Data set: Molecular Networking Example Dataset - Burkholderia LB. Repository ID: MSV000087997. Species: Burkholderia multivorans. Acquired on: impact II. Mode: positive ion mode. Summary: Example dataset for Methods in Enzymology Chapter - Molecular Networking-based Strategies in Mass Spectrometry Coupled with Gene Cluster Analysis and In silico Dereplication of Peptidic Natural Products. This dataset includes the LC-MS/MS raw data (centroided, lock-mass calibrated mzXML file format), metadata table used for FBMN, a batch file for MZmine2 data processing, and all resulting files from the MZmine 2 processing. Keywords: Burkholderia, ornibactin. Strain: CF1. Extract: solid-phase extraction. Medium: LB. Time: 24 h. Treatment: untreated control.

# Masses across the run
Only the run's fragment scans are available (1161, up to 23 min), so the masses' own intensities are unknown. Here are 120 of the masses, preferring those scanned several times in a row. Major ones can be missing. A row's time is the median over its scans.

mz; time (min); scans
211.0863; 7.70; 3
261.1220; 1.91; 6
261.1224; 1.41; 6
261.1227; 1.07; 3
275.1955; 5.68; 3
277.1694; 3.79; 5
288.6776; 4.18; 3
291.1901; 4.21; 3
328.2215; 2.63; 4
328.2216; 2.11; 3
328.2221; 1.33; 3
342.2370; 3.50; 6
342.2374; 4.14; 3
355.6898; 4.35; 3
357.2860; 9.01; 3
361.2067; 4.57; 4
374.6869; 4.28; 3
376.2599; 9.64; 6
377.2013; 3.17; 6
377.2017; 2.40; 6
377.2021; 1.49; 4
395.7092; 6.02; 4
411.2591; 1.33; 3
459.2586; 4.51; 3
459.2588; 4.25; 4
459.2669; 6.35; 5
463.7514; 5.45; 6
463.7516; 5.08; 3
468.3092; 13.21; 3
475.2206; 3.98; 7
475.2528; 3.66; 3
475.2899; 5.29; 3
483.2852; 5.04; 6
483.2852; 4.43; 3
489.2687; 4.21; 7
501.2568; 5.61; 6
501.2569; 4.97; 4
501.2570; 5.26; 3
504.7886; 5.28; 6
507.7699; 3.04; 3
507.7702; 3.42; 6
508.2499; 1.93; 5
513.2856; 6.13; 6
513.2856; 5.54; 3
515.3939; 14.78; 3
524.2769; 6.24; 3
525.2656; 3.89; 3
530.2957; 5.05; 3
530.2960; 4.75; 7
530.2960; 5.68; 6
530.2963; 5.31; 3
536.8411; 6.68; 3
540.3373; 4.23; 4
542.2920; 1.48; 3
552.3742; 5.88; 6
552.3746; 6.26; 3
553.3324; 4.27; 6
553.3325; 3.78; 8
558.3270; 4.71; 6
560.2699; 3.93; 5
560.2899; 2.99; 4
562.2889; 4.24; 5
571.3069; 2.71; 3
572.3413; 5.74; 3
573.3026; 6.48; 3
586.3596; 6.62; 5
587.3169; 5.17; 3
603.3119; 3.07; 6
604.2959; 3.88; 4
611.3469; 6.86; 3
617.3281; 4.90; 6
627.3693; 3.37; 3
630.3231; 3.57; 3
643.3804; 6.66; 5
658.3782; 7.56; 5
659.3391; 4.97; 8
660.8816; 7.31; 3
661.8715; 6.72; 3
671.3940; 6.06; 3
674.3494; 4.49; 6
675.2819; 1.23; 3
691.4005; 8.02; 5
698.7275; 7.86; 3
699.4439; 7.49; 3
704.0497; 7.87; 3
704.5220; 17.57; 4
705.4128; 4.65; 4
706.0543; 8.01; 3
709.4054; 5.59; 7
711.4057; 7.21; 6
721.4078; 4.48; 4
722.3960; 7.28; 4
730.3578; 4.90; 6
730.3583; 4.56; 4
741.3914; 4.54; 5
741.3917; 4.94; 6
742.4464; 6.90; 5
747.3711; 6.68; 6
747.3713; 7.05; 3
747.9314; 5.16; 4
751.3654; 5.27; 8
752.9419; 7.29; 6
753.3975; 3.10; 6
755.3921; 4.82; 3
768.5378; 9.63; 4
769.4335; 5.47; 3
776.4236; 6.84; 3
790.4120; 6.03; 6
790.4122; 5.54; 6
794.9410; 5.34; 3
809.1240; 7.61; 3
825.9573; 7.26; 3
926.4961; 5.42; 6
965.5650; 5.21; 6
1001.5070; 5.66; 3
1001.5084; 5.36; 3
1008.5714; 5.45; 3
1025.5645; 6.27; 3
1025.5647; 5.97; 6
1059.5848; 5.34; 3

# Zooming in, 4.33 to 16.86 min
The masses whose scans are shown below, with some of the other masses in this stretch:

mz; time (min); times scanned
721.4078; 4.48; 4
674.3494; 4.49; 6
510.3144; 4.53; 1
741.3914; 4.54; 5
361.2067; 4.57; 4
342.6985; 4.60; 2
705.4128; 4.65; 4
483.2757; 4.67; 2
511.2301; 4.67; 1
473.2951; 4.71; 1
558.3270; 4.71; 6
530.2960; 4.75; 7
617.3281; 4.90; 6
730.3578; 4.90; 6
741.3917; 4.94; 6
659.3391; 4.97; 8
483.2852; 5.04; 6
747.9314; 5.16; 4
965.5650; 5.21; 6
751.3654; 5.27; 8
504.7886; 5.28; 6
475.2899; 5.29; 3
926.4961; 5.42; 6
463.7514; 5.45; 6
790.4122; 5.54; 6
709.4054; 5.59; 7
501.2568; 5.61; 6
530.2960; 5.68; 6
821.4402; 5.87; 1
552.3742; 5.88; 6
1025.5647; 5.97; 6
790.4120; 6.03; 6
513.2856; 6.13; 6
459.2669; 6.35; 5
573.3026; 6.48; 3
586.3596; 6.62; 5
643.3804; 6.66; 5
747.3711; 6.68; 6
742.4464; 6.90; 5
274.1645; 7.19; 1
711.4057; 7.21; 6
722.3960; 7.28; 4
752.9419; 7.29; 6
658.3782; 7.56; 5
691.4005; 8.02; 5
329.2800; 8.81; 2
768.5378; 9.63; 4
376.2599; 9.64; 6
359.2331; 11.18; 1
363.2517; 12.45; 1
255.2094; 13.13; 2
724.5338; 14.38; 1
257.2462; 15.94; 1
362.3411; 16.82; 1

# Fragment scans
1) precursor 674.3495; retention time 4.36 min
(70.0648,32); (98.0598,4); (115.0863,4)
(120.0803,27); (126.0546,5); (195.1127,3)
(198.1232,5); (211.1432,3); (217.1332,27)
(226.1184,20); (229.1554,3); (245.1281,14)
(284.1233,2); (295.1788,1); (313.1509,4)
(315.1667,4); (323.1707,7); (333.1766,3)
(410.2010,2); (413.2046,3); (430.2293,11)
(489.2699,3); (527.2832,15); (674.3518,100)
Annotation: [M+H]+ of C32H47N7O9; probably CC(C)C(NC(=O)C(CO)NC(=O)C(CCC(N)=O)NC(=O)C1CCCN1C(=O)C1CCCN1C(=O)C(N)Cc1ccccc1)C(=O)O or a near isomer. Likely class: Polypeptides.
Assigned peaks:
  674.3518 C32H48N7O9+ (precursor)
  333.1766 C13H25N4O6+
  295.1788 C19H23N2O+
  245.1281 C14H17N2O2+
  229.1554 C11H21N2O3+
  226.1184 C10H16N3O3+
  217.1332 C13H17N2O+
  211.1432 C11H19N2O2+
  198.1232 C9H16N3O2+
  195.1127 C10H15N2O2+
  126.0546 C6H8NO2+
  120.0803 C8H10N+
  115.0863 C5H11N2O+
  98.0598 C5H8NO+
  70.0648 C4H8N+

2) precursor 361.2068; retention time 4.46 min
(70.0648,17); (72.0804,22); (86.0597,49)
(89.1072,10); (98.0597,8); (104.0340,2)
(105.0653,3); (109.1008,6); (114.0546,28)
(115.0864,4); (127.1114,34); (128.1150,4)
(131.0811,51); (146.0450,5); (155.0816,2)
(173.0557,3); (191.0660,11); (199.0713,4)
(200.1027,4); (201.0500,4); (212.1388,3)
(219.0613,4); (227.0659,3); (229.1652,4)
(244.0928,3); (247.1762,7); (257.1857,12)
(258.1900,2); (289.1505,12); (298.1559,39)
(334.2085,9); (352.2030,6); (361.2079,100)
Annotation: Fragments with one fitting formula: 115.0864 C5H11N2O+, 89.1072 C4H13N2+, 86.0597 C4H8NO+, 72.0804 C4H10N+, 70.0648 C4H8N+.

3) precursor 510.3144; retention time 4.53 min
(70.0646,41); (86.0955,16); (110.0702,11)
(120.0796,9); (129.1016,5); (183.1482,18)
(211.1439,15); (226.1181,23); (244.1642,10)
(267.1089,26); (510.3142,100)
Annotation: Ranked ion formulas (unconfirmed): C26H44N3O7+ 0.10. Fragments with one fitting formula: 86.0955 C5H12N+, 70.0646 C4H8N+.

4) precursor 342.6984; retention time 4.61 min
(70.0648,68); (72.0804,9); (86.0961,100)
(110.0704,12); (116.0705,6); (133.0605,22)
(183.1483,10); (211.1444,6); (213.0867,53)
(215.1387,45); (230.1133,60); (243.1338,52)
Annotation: Fragments with one fitting formula: 116.0705 C5H10NO2+, 86.0961 C5H12N+, 72.0804 C4H10N+, 70.0648 C4H8N+.

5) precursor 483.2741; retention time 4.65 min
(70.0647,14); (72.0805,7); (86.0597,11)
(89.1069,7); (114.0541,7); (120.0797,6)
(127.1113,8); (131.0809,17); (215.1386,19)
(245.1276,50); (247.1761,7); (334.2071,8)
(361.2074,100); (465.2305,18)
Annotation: Fragments with one fitting formula: 89.1069 C4H13N2+, 86.0597 C4H8NO+, 72.0805 C4H10N+, 70.0647 C4H8N+.

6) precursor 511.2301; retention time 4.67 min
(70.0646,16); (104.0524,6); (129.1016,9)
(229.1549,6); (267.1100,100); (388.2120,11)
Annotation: Composition C28H32N4NaO4+; not identified further. Likely class: Carboxylic acids and derivatives.
Assigned peaks:
  129.1016 C6H13N2O+
  70.0646 C4H8N+

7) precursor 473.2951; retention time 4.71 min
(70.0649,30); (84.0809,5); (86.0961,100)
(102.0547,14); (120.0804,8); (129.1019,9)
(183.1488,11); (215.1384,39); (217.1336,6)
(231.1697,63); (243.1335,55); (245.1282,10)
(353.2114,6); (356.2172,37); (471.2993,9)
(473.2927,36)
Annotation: Ion C22H41N4O7+, likely [M+H]+ of C22H40N4O7; structure open.
Assigned peaks:
  473.2927 C22H41N4O7+ (precursor)
  356.2172 C17H30N3O5+
  245.1282 C14H17N2O2+
  243.1335 C11H19N2O4+
  231.1697 C11H23N2O3+
  217.1336 C13H17N2O+
  215.1384 C10H19N2O3+
  129.1019 C6H13N2O+
  120.0804 C8H10N+
  102.0547 C4H8NO2+
  86.0961 C5H12N+
  84.0809 C5H10N+
  70.0649 C4H8N+

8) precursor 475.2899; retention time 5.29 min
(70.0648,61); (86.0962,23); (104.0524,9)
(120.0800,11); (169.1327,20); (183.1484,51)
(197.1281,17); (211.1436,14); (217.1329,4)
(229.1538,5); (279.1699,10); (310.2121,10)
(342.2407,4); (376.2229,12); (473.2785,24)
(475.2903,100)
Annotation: Ion C25H39N4O5+, likely [M+H]+ of C25H38N4O5; structure open. Likely class: Polypeptides.
Candidates for C25H38N4O5 [M+H]+, with the chance of each:
  0.09 CC(C)CC(NC(=O)C1CCCN1C(=O)C(N)C(C)C)C(=O)NC(Cc1ccccc1)C(=O)O (in silico)
  0.04 CCC(C)C(NC(=O)C1CCCN1C(=O)C(N)C(C)C)C(=O)NC(Cc1ccccc1)C(=O)O (in silico)
  0.87 none of these
Assigned peaks:
  475.2903 C25H39N4O5+ (precursor)
  376.2229 C20H30N3O4+ (loss of C5H9NO)
  310.2121 C16H28N3O3+
  279.1699 C15H23N2O3+
  229.1538 C11H21N2O3+
  217.1329 C13H17N2O+
  211.1436 C11H19N2O2+
  197.1281 C10H17N2O2+
  169.1327 C9H17N2O+
  120.0800 C8H10N+
  86.0962 C5H12N+
  70.0648 C4H8N+

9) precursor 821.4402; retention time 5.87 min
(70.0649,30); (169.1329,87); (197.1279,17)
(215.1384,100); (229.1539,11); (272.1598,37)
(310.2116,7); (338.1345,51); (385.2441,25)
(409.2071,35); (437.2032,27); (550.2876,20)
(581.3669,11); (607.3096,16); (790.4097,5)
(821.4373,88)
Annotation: Ion C38H61N8O12+, likely [M+H]+ of C38H60N8O12; structure open. Likely class: Polypeptides.
Candidates for C38H60N8O12 [M+H]+, with the chance of each:
  0.19 CC(C)CC(NC(=O)C(NC(=O)C1CCCN1C(=O)C(CCC(=O)O)NC(=O)C1CCC(=O)N1)C(C)C)C(=O)NCC(=O)N1CCCC1C(=O)NC(C(=O)O)C(C)C (in silico)
  0.81 none of these
Assigned peaks:
  821.4373 C38H61N8O12+ (precursor)
  310.2116 C16H28N3O3+
  229.1539 C11H21N2O3+
  215.1384 C10H19N2O3+
  197.1279 C10H17N2O2+
  169.1329 C9H17N2O+
  70.0649 C4H8N+

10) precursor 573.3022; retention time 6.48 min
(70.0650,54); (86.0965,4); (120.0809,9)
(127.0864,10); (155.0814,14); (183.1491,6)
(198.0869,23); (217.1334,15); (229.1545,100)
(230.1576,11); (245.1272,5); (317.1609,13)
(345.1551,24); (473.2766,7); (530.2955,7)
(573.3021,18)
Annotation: Composition C28H46KN4O6+; not identified further. Another ion of the same compound would help confirm this.
Assigned peaks:
  573.3021 C28H46KN4O6+ (precursor)
  530.2955 C27H45KN3O5+ (loss of HNCO)
  229.1545 C11H21N2O3+
  127.0864 C6H11N2O+
  120.0809 C8H10N+
  86.0965 C5H12N+
  70.0650 C4H8N+

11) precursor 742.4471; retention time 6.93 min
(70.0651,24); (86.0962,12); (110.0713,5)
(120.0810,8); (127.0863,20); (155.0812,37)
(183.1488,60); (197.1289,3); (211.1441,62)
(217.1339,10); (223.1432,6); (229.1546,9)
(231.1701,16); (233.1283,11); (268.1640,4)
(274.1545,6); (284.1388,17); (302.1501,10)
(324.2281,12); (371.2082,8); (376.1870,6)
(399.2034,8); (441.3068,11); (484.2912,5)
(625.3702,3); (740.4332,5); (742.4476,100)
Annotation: Ion C38H60N7O8+, likely [M+H]+ of C38H59N7O8; structure open. Likely class: Polypeptides.
Candidates for C38H59N7O8 [M+H]+, with the chance of each:
  0.48 CCC(C)C(NC(=O)C(NC(=O)C1CCCN1C(=O)C(Cc1ccccc1)NC(=O)C1CCCN1C(=O)CN)C(C)CC)C(=O)NC(C(=O)O)C(C)C
  0.12 CCC(C)C(NC(=O)C1CCCN1C(=O)C(Cc1ccccc1)NC(=O)C1CCCN1C(=O)CN)C(=O)NC(CC(C)C)C(=O)NC(C(=O)O)C(C)C
  0.40 none of these
Assigned peaks:
  742.4476 C38H60N7O8+ (precursor)
  302.1501 C16H20N3O3+
  284.1388 C16H18N3O2+
  274.1545 C15H20N3O2+
  268.1640 C13H22N3O3+
  233.1283 C13H17N2O2+
  231.1701 C11H23N2O3+
  229.1546 C11H21N2O3+
  223.1432 C12H19N2O2+
  217.1339 C13H17N2O+
  211.1441 C11H19N2O2+
  197.1289 C10H17N2O2+
  155.0812 C7H11N2O2+
  127.0863 C6H11N2O+
  120.0810 C8H10N+
  110.0713 C5H8N3+
  86.0962 C5H12N+
  70.0651 C4H8N+

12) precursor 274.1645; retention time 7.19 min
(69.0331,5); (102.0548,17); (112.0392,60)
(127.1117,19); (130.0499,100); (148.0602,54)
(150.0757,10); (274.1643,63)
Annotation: Ion C13H24NO5+, likely [M+H]+ of C13H23NO5; structure open.
Candidates for C13H23NO5 [M+H]+, with the chance of each:
  0.33 Glu-C8:0, CCCCCCCC(=O)NC(CCC(=O)O)C(=O)O
  0.67 none of these
Assigned peaks:
  274.1643 C13H24NO5+ (precursor)
  150.0757 C5H12NO4+
  148.0602 C5H10NO4+
  130.0499 C5H8NO3+
  127.1117 C8H15O+
  112.0392 C5H6NO2+
  102.0548 C4H8NO2+
  69.0331 C4H5O+

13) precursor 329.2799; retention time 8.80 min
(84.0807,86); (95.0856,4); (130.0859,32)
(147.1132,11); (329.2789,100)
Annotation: Level 2: Lauroyl Lysine | C18H36N2O3 | [M+H]+ | CCCCCCCCCCCC(=O)NCCCCC(N)C(=O)O Ambiguous: Lys-C12:0 fits too. Belongs to Carboxylic acids and derivatives.
Assigned peaks:
  329.2789 C18H37N2O3+ (precursor)
  147.1132 C6H15N2O2+
  130.0859 C6H12NO2+
  95.0856 C7H11+
  84.0807 C5H10N+

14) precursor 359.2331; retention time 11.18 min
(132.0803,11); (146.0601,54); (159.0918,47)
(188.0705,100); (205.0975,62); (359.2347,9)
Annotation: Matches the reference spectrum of C10:0 N-Acyl Tryptophan. Formula C21H30N2O3, ion [M+H]+, structure CCCCCCCCCC(=O)NC(Cc1c[nH]c2ccccc12)C(=O)O.
Assigned peaks:
  359.2347 C21H31N2O3+ (precursor)
  205.0975 C11H13N2O2+
  188.0705 C11H10NO2+
  159.0918 C10H11N2+ tryptophan immonium
  146.0601 C9H8NO+
  132.0803 C9H10N+

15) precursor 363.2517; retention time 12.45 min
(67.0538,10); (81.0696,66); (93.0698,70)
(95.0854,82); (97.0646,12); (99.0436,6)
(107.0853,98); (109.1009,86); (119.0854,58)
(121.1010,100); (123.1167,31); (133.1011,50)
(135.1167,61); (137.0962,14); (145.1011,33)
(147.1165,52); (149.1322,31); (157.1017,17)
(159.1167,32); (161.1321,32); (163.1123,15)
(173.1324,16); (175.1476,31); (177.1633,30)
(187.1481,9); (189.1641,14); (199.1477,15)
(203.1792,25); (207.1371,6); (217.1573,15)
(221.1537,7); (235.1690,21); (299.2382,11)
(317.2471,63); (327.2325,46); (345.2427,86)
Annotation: Composition C22H35O4+; not identified further.
Assigned peaks:
  345.2427 C22H33O3+ (loss of H2O)
  327.2325 C22H31O2+ (loss of 2 H2O)
  317.2471 C21H33O2+ (loss of CH2O2)
  299.2382 C21H31O+ (loss of CH2O2 + H2O)
  235.1690 C15H23O2+
  221.1537 C14H21O2+
  217.1573 C15H21O+
  207.1371 C13H19O2+
  203.1792 C15H23+
  199.1477 C15H19+
  189.1641 C14H21+
  187.1481 C14H19+
  177.1633 C13H21+
  175.1476 C13H19+
  173.1324 C13H17+
  163.1123 C11H15O+
  161.1321 C12H17+
  159.1167 C12H15+
  157.1017 C12H13+
  149.1322 C11H17+
  147.1165 C11H15+
  145.1011 C11H13+
  137.0962 C9H13O+
  135.1167 C10H15+
  133.1011 C10H13+
  123.1167 C9H15+
  121.1010 C9H13+
  119.0854 C9H11+
  109.1009 C8H13+
  107.0853 C8H11+
  99.0436 C5H7O2+
  97.0646 C6H9O+
  95.0854 C7H11+
  93.0698 C7H9+
  81.0696 C6H9+
  67.0538 C5H7+

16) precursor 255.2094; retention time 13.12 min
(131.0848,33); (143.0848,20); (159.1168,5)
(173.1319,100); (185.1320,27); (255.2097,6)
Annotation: Composition C19H27+; not identified further.
Candidates, with the chance of each:
  0.31 18-Norabieta-8,11,13-trien-4-ol, CC(C)c1ccc2c(c1)CCC1C(C)(O)CCCC21C as [M+H-H2O]+
  0.06 CC1=CCCC2(C)c3ccc(C(C)C)cc3CCC12 as [M+H]+ (in silico)
  0.04 CC1=CCC2(C)c3ccc(C(C)C)cc3CCC2C1 as [M+H]+
  0.59 none of these
Assigned peaks:
  255.2097 C19H27+ (precursor)
  185.1320 C14H17+ (loss of C5H10)
  173.1319 C13H17+ (loss of C6H10)
  159.1168 C12H15+ (loss of C7H12)
  143.0848 C11H11+
  131.0848 C10H11+

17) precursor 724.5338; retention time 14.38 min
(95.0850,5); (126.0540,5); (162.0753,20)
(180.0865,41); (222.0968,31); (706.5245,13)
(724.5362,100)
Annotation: Ion C41H74NO9+, likely [M+H]+ of C41H73NO9; structure open. Likely class: Prenol lipids.
Candidates for C41H73NO9 [M+H]+, with the chance of each:
  0.24 Bacteriohopanepentol ether, CC(CC(O)C(O)C(O)C(O)COC1C(N)C(O)C(O)C1(O)CO)C1CCC2(C)C1CCC1(C)C2CCC2C3(C)CCCC(C)(C)C3CCC21C
  0.76 none of these
Assigned peaks:
  724.5362 C41H74NO9+ (precursor)
  706.5245 C41H72NO8+ (loss of H2O)
  222.0968 C8H16NO6+
  180.0865 C6H14NO5+
  162.0753 C6H12NO4+
  126.0540 C6H8NO2+
  95.0850 C7H11+

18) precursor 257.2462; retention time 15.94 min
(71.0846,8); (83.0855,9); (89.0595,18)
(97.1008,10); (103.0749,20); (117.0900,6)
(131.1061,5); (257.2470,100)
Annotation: Ion C16H33O2+, likely [M+H]+ of C16H32O2; structure open.
Candidates for C16H32O2 [M+H]+, with the chance of each:
  0.42 Methyl pentadecanoate, CCCCCCCCCCCCCCC(=O)OC
  0.14 Ethyl myristate, CCCCCCCCCCCCCC(=O)OCC
  0.09 Palmitic acid, CCCCCCCCCCCCCCCC(=O)O
  0.35 none of these
Assigned peaks:
  257.2470 C16H33O2+ (precursor)
  131.1061 C7H15O2+
  117.0900 C6H13O2+
  103.0749 C5H11O2+
  97.1008 C7H13+
  83.0855 C6H11+
  71.0846 C5H11+

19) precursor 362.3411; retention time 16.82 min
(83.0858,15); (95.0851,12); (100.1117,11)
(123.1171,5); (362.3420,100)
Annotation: Ion C24H44NO+, likely [M+H]+ of C24H43NO; structure open. Likely class: Fatty Acyls.
Assigned peaks:
  362.3420 C24H44NO+ (precursor)
  123.1171 C9H15+
  100.1117 C6H14N+
  95.0851 C7H11+
  83.0858 C6H11+

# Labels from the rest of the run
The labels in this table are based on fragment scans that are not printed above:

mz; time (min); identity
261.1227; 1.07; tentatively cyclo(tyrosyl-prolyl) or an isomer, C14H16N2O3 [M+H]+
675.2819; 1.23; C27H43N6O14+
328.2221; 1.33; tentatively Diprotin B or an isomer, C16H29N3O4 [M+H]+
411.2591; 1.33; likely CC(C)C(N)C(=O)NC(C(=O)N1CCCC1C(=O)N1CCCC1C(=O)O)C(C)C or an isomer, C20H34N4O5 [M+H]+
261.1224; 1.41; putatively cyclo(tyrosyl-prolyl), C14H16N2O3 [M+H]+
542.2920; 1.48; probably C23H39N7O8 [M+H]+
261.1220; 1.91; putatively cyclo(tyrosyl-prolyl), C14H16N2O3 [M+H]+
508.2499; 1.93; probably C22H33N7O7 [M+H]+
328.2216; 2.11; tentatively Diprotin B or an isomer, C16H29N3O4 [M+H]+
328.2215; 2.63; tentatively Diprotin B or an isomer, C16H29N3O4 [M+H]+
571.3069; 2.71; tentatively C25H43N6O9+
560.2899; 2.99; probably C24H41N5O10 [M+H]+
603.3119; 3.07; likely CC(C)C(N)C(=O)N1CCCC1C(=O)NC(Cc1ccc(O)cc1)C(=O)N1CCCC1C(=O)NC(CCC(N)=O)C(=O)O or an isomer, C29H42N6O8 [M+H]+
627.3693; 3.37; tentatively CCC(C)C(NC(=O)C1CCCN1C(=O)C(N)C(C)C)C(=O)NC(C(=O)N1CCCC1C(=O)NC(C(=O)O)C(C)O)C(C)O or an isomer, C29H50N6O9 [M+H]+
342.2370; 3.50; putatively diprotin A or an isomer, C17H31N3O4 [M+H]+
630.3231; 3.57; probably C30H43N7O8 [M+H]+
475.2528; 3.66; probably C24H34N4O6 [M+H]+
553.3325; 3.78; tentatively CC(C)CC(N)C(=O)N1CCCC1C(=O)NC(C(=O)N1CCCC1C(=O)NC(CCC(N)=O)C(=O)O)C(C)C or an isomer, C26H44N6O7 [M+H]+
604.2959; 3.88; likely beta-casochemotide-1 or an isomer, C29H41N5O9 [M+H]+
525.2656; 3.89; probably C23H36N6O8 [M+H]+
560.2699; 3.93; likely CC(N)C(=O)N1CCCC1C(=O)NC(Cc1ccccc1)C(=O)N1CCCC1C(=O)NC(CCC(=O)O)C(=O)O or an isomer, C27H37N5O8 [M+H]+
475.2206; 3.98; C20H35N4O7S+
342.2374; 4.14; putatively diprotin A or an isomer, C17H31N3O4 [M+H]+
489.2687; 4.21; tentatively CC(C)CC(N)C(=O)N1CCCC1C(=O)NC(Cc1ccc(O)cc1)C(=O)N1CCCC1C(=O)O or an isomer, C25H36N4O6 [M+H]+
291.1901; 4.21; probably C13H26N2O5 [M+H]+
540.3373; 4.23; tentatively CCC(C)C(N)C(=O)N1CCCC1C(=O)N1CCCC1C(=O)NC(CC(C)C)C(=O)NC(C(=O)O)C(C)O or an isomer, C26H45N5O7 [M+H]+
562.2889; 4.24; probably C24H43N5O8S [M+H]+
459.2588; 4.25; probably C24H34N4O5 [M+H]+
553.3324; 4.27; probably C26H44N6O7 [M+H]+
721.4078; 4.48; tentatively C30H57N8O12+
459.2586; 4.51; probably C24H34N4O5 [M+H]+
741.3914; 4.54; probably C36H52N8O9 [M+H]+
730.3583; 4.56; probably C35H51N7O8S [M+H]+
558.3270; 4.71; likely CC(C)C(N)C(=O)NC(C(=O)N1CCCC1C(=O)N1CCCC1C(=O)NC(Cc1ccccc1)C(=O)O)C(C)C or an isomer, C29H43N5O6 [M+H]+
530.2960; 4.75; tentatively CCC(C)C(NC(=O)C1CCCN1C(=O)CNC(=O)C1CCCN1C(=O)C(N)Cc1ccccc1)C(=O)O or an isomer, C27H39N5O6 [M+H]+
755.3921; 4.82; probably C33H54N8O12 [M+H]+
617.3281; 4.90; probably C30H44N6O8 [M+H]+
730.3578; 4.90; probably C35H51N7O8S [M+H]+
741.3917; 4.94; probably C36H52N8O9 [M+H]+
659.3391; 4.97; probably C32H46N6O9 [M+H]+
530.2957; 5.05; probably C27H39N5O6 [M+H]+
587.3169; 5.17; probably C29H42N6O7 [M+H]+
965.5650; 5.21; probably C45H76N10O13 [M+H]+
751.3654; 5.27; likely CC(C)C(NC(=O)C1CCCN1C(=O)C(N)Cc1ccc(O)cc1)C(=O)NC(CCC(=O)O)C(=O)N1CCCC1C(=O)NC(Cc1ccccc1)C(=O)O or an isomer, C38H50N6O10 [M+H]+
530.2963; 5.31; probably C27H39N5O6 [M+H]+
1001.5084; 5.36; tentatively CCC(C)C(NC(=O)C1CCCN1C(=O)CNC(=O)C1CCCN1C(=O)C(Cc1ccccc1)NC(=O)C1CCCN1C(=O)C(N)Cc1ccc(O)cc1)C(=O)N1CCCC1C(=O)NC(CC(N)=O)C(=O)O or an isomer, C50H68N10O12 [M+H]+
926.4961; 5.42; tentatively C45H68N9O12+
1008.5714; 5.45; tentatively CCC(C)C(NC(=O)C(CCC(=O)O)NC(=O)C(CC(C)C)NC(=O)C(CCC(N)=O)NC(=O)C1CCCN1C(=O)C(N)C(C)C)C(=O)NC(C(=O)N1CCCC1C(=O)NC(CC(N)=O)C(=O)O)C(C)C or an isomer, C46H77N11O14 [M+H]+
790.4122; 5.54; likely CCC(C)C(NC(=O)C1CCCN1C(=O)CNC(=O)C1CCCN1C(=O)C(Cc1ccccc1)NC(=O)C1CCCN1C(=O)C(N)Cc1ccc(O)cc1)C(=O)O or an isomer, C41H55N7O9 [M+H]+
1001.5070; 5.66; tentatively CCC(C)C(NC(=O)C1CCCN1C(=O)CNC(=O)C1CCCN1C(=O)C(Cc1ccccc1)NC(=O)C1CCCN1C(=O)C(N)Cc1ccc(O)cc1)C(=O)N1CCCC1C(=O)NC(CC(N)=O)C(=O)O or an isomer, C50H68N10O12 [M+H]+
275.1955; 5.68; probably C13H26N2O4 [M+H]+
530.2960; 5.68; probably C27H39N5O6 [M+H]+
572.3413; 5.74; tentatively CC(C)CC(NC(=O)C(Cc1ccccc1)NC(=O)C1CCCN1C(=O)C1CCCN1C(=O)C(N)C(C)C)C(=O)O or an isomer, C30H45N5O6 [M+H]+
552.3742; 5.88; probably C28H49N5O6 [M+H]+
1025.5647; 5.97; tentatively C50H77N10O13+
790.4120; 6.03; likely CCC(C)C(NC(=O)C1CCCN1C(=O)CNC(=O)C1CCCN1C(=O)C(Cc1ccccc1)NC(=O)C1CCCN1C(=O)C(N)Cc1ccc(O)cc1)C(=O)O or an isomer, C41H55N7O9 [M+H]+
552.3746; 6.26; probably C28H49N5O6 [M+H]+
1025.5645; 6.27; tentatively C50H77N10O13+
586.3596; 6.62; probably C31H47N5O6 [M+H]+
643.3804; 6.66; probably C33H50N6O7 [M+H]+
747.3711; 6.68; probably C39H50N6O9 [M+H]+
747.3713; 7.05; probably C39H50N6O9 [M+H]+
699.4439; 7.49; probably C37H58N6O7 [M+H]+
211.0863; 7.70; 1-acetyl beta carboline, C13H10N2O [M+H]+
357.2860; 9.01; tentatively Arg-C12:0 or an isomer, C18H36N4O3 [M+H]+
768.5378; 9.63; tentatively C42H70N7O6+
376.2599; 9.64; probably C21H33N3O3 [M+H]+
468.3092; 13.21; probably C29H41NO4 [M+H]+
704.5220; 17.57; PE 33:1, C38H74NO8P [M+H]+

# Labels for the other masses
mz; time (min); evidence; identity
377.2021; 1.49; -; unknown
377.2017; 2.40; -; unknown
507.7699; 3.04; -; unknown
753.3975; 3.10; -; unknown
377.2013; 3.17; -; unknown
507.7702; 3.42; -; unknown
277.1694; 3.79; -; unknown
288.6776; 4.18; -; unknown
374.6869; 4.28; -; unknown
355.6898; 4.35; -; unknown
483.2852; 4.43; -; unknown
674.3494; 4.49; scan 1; likely CC(C)C(NC(=O)C(CO)NC(=O)C(CCC(N)=O)NC(=O)C1CCCN1C(=O)C1CCCN1C(=O)C(N)Cc1ccccc1)C(=O)O or an isomer, C32H47N7O9 [M+H]+
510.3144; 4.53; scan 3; unknown
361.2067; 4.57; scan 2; unknown
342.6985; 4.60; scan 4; unknown
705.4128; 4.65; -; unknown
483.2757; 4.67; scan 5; unknown
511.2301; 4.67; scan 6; C28H32N4NaO4+
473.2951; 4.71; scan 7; probably C22H40N4O7 [M+H]+
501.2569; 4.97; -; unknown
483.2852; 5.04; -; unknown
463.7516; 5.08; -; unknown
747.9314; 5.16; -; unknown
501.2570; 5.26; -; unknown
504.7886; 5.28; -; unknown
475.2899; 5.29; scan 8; probably C25H38N4O5 [M+H]+
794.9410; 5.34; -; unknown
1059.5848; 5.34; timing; probably [2M+H]+ of the molecule that gives 530.2963 (C27H39N5O6)
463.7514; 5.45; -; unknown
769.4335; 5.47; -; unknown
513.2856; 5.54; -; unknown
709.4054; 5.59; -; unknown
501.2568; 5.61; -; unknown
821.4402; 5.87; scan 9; probably C38H60N8O12 [M+H]+
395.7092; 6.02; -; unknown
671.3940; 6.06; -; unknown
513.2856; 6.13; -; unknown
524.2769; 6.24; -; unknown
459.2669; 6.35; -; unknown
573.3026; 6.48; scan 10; probably C28H46KN4O6+
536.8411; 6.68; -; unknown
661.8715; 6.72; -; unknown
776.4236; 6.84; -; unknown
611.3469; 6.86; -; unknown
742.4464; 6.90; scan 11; probably C38H59N7O8 [M+H]+
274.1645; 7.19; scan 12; probably C13H23NO5 [M+H]+
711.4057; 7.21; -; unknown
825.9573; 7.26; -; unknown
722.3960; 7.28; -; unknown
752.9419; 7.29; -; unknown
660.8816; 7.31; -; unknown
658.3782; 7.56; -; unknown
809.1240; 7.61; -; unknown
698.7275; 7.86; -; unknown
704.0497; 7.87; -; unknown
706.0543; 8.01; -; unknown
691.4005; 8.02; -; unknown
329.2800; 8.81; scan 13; putatively Lauroyl Lysine or an isomer, C18H36N2O3 [M+H]+
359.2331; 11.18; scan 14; putatively C10:0 N-Acyl Tryptophan, C21H30N2O3 [M+H]+
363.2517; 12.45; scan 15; C22H35O4+
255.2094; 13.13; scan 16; C19H27+
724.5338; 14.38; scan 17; probably C41H73NO9 [M+H]+
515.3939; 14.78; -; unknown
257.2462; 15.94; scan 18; probably C16H32O2 [M+H]+
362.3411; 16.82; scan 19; probably C24H43NO [M+H]+

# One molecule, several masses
- At 5.31 min, 2 masses probably come from one molecule, C27H39N5O6: 530.2963 [M+H]+ and 1059.5848 [2M+H]+.